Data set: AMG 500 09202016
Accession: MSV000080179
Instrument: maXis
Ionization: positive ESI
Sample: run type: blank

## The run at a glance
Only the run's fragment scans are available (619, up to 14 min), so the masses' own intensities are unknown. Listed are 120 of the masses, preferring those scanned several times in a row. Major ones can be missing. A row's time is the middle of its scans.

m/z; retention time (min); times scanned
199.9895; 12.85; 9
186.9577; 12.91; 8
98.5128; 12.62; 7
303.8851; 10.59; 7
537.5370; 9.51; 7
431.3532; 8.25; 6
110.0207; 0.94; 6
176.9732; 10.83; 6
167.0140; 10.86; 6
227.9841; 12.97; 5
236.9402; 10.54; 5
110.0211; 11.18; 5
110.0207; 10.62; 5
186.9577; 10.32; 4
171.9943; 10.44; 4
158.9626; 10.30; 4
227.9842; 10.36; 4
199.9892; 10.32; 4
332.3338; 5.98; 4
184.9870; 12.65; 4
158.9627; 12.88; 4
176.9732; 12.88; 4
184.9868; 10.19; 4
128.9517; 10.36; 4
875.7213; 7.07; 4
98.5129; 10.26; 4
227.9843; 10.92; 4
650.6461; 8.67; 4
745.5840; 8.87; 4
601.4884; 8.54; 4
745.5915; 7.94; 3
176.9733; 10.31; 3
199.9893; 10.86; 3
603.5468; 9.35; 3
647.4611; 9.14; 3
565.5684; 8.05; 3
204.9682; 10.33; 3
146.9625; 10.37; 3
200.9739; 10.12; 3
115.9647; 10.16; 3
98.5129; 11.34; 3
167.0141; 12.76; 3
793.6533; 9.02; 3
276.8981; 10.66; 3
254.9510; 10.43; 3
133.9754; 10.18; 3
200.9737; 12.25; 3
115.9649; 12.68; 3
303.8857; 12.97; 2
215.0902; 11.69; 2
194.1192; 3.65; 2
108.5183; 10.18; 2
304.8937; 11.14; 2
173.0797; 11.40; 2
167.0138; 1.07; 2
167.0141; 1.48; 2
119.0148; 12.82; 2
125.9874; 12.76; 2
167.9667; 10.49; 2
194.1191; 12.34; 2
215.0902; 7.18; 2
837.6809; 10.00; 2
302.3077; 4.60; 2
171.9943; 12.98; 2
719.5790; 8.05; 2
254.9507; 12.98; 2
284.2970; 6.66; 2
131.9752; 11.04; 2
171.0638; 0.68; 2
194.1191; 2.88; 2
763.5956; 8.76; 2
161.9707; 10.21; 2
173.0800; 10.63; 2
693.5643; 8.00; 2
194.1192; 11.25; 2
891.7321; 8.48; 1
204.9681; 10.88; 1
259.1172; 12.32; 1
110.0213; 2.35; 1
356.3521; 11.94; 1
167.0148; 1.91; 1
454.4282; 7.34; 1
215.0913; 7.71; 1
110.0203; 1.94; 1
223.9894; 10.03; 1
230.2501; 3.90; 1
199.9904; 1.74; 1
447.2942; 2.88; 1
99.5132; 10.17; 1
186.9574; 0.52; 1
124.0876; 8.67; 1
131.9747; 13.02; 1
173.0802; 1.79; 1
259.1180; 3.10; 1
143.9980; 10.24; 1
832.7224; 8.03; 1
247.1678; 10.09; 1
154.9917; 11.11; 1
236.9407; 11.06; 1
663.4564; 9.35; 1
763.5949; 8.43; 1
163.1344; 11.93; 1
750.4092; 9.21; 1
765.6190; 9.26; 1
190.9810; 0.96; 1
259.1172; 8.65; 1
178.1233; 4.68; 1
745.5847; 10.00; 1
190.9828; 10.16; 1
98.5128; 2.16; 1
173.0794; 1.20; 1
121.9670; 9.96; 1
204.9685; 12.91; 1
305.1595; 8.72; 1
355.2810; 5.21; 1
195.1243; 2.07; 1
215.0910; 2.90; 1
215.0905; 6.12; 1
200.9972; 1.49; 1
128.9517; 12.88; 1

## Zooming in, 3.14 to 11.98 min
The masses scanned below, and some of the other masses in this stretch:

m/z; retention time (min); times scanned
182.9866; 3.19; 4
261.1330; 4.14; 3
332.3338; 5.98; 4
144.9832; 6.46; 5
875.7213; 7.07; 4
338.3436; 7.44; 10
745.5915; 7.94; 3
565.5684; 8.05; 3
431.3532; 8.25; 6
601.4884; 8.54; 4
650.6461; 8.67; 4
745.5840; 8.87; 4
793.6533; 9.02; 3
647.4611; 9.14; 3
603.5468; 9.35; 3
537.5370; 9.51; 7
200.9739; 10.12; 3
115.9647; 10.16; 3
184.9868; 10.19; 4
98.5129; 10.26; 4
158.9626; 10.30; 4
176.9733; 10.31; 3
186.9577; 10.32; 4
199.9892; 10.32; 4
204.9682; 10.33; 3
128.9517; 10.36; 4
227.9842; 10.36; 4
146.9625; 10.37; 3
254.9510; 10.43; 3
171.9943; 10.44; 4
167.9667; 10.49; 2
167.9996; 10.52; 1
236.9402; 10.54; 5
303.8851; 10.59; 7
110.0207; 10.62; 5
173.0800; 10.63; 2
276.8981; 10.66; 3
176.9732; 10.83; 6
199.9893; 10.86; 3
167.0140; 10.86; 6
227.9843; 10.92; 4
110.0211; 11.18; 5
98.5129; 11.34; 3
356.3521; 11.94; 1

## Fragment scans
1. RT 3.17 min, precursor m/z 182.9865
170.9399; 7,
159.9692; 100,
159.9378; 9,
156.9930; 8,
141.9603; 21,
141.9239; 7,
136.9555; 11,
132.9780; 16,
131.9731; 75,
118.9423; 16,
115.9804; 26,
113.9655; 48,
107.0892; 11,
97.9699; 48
Likely inorganic or metal-containing ion.

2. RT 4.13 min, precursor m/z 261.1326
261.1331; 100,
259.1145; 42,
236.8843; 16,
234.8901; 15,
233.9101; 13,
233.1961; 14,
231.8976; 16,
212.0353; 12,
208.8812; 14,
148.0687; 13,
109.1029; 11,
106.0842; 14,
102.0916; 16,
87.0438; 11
No confident match or formula.

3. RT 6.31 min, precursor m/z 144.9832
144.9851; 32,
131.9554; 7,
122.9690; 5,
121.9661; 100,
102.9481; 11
Tentative composition C5H2N2NaS+. This scan alone may not settle the call. Much of the strong signal is not assigned to this ion.

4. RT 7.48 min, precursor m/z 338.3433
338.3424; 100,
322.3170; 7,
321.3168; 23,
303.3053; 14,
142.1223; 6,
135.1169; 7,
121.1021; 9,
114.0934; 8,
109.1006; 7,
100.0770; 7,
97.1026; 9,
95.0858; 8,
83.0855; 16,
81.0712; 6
Likely formula C22H43NO ([M+H]+, ion C22H44NO+). Class: Fatty Acyls.
Assigned peaks: 83.0855 C6H11+; 95.0858 C7H11+; 109.1006 C8H13+; 135.1169 C10H15+; 142.1223 C8H16NO+ (C14H28 lost); 303.3053 C22H39+ (H2O + NH3 lost); 321.3168 C22H41O+ (NH3 lost); 338.3424 C22H44NO+ (precursor)

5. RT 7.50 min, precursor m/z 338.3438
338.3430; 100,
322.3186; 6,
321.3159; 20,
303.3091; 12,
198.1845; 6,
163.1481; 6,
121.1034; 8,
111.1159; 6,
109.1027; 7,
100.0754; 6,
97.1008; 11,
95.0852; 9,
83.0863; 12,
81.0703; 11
Likely formula C22H43NO ([M+H]+, ion C22H44NO+). Class: Fatty Acyls.
Assigned peaks: 81.0703 C6H9+; 83.0863 C6H11+; 95.0852 C7H11+; 97.1008 C7H13+; 100.0754 C5H10NO+; 111.1159 C8H15+; 163.1481 C12H19+; 198.1845 C12H24NO+ (C10H20 lost); 321.3159 C22H41O+ (NH3 lost); 338.3430 C22H44NO+ (precursor)

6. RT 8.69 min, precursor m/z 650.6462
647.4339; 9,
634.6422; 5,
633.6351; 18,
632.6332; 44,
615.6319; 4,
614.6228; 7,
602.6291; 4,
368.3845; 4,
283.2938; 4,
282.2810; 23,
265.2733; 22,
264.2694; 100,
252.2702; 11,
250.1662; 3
The fragments point to ceramide: Cer 18:1;O2/24:0, C42H83NO3, [M+H]+.
Assigned peaks: 264.2694 C18H34N+; 614.6228 C42H80NO+ (2 H2O lost); 632.6332 C42H82NO2+ (H2O lost)

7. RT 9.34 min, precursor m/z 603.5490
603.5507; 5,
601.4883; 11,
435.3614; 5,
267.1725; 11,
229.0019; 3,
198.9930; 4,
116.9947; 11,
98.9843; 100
Likely formula C36H75O4P ([M+H]+, ion C36H76O4P+).
Assigned peaks: 98.9843 H4O4P+; 435.3614 C24H52O4P+ (C12H24 lost); 603.5507 C36H76O4P+ (precursor)
Candidates for C36H75O4P [M+H]+, with the chance of each: tris(2-butyloctyl) phosphate, CCCCCCC(CCCC)COP(=O)(OCC(CCCC)CCCCCC)OCC(CCCC)CCCCCC 6%; tridodecyl phosphate, CCCCCCCCCCCCOP(=O)(OCCCCCCCCCCCC)OCCCCCCCCCCCC 5%; tris(10-methylundecyl) phosphate, CC(C)CCCCCCCCCOP(=O)(OCCCCCCCCCC(C)C)OCCCCCCCCCC(C)C 3%; not listed 86%

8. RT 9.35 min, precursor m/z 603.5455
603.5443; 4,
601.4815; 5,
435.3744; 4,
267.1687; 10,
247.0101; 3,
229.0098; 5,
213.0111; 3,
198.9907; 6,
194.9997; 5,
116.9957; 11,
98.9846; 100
Likely formula C36H75O4P ([M+H]+, ion C36H76O4P+). Class: Organic phosphoric acids and derivatives.
Assigned peaks: 98.9846 H4O4P+; 603.5443 C36H76O4P+ (precursor)
Candidates for C36H75O4P [M+H]+, with the chance of each: tris(2-butyloctyl) phosphate, CCCCCCC(CCCC)COP(=O)(OCC(CCCC)CCCCCC)OCC(CCCC)CCCCCC 6%; tridodecyl phosphate, CCCCCCCCCCCCOP(=O)(OCCCCCCCCCCCC)OCCCCCCCCCCCC 5%; tris(10-methylundecyl) phosphate, CC(C)CCCCCCCCCOP(=O)(OCCCCCCCCCC(C)C)OCCCCCCCCCC(C)C 3%; not listed 86%

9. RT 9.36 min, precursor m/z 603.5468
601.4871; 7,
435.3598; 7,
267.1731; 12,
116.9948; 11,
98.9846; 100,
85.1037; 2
Likely formula C36H75O4P ([M+H]+, ion C36H76O4P+). Class: Organic phosphoric acids and derivatives.
Assigned peaks: 98.9846 H4O4P+; 435.3598 C24H52O4P+ (C12H24 lost)
Candidates for C36H75O4P [M+H]+, with the chance of each: tridodecyl phosphate, CCCCCCCCCCCCOP(=O)(OCCCCCCCCCCCC)OCCCCCCCCCCCC 45%; tris(2-butyloctyl) phosphate, CCCCCCC(CCCC)COP(=O)(OCC(CCCC)CCCCCC)OCC(CCCC)CCCCCC 6%; tris(10-methylundecyl) phosphate, CC(C)CCCCCCCCCOP(=O)(OCCCCCCCCCC(C)C)OCCCCCCCCCC(C)C 6%; tris(2,6,8-trimethylnonyl) phosphate, CC(C)CC(C)CCCC(C)COP(=O)(OCC(C)CCCC(C)CC(C)C)OCC(C)CCCC(C)CC(C)C 5%; not listed 38%

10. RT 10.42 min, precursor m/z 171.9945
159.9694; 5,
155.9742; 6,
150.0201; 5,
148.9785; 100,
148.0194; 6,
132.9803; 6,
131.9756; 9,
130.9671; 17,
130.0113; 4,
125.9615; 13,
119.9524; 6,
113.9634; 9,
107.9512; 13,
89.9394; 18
Likely inorganic or metal-containing ion.

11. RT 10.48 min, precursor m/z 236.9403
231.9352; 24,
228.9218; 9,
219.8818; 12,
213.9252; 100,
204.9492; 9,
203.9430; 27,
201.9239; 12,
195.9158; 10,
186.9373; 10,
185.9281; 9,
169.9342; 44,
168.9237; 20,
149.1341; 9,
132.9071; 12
Likely inorganic or metal-containing ion.

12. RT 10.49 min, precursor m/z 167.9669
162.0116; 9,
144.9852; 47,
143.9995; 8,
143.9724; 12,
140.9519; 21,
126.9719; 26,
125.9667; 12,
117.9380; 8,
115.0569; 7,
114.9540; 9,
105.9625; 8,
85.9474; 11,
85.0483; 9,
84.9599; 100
Likely inorganic or metal-containing ion.

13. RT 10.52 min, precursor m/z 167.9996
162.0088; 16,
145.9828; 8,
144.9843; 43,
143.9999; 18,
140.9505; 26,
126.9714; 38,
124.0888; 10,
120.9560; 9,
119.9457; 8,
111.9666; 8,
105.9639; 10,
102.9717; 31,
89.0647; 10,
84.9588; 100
Likely inorganic or metal-containing ion.

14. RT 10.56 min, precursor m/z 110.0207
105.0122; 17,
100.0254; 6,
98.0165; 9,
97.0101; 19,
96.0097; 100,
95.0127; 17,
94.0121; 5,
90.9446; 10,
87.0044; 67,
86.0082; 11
Likely inorganic or metal-containing ion. This scan alone may not settle the call.

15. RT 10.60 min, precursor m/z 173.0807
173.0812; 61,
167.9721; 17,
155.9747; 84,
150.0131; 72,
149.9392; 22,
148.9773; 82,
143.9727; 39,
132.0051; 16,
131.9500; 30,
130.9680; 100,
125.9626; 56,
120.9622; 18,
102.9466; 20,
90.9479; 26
Tentative composition C8H13O4+. Much of the strong signal is not assigned to this ion.

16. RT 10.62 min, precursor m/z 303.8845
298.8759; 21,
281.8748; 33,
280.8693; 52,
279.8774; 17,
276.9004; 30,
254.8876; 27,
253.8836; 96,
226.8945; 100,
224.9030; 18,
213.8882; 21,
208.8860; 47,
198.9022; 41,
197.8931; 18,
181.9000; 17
Likely inorganic or metal-containing ion.

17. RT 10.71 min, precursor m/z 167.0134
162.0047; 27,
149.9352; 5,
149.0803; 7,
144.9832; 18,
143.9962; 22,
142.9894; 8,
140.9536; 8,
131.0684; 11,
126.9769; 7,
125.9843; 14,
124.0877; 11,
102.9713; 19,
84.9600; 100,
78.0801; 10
Likely inorganic or metal-containing ion. This scan alone may not settle the call.

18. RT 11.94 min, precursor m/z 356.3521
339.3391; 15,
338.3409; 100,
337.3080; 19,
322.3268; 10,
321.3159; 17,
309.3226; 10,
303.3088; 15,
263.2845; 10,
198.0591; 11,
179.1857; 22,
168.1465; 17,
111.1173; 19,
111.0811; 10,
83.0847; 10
Composition C22H46NO2+; not identified further.
Assigned peaks: 83.0847 C6H11+; 111.0811 C7H11O+; 111.1173 C8H15+; 321.3159 C22H41O+ (H2O + NH3 lost); 338.3409 C22H44NO+ (H2O lost)

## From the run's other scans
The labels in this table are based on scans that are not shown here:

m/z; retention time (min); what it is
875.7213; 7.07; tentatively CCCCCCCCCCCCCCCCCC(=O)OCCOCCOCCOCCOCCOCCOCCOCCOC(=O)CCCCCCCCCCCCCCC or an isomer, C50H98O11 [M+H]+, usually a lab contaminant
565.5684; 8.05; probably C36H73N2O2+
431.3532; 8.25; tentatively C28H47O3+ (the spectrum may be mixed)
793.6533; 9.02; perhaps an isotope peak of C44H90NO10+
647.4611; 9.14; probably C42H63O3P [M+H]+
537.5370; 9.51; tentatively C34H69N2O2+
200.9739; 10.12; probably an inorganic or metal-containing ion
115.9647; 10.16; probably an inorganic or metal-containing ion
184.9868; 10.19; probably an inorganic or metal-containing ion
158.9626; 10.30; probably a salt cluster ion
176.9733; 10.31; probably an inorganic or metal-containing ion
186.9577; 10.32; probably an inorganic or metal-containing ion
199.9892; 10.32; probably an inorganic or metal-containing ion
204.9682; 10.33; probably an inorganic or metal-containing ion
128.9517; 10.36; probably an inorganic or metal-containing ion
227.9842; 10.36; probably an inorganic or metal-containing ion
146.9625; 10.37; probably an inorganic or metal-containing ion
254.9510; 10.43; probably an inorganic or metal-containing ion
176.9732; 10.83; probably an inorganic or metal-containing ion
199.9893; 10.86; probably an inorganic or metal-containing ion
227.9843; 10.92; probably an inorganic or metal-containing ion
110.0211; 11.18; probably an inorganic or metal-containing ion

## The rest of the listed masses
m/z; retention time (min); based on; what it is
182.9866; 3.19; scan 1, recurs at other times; probably an inorganic or metal-containing ion (perhaps background, or a peak's tail)
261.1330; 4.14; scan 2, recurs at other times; unknown (perhaps background, or a peak's tail)
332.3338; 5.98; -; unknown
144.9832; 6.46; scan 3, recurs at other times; tentatively C5H2N2NaS+ (the spectrum may be mixed) (perhaps background, or a peak's tail)
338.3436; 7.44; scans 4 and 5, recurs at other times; probably C22H43NO [M+H]+ (perhaps background, or a peak's tail)
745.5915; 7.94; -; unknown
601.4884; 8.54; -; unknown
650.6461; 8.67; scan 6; Cer 18:1;O2/24:0, C42H83NO3 [M+H]+
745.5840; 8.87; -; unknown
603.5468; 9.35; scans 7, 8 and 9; probably C36H75O4P [M+H]+
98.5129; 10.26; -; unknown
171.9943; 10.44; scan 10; probably an inorganic or metal-containing ion
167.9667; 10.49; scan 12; probably an inorganic or metal-containing ion
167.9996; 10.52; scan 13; probably an inorganic or metal-containing ion
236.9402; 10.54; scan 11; probably an inorganic or metal-containing ion
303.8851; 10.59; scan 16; probably an inorganic or metal-containing ion
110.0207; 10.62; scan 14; probably an inorganic or metal-containing ion
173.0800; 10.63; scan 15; tentatively C8H13O4+ (the spectrum may be mixed)
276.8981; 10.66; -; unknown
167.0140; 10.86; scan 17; probably an inorganic or metal-containing ion
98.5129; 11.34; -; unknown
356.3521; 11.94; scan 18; C22H46NO2+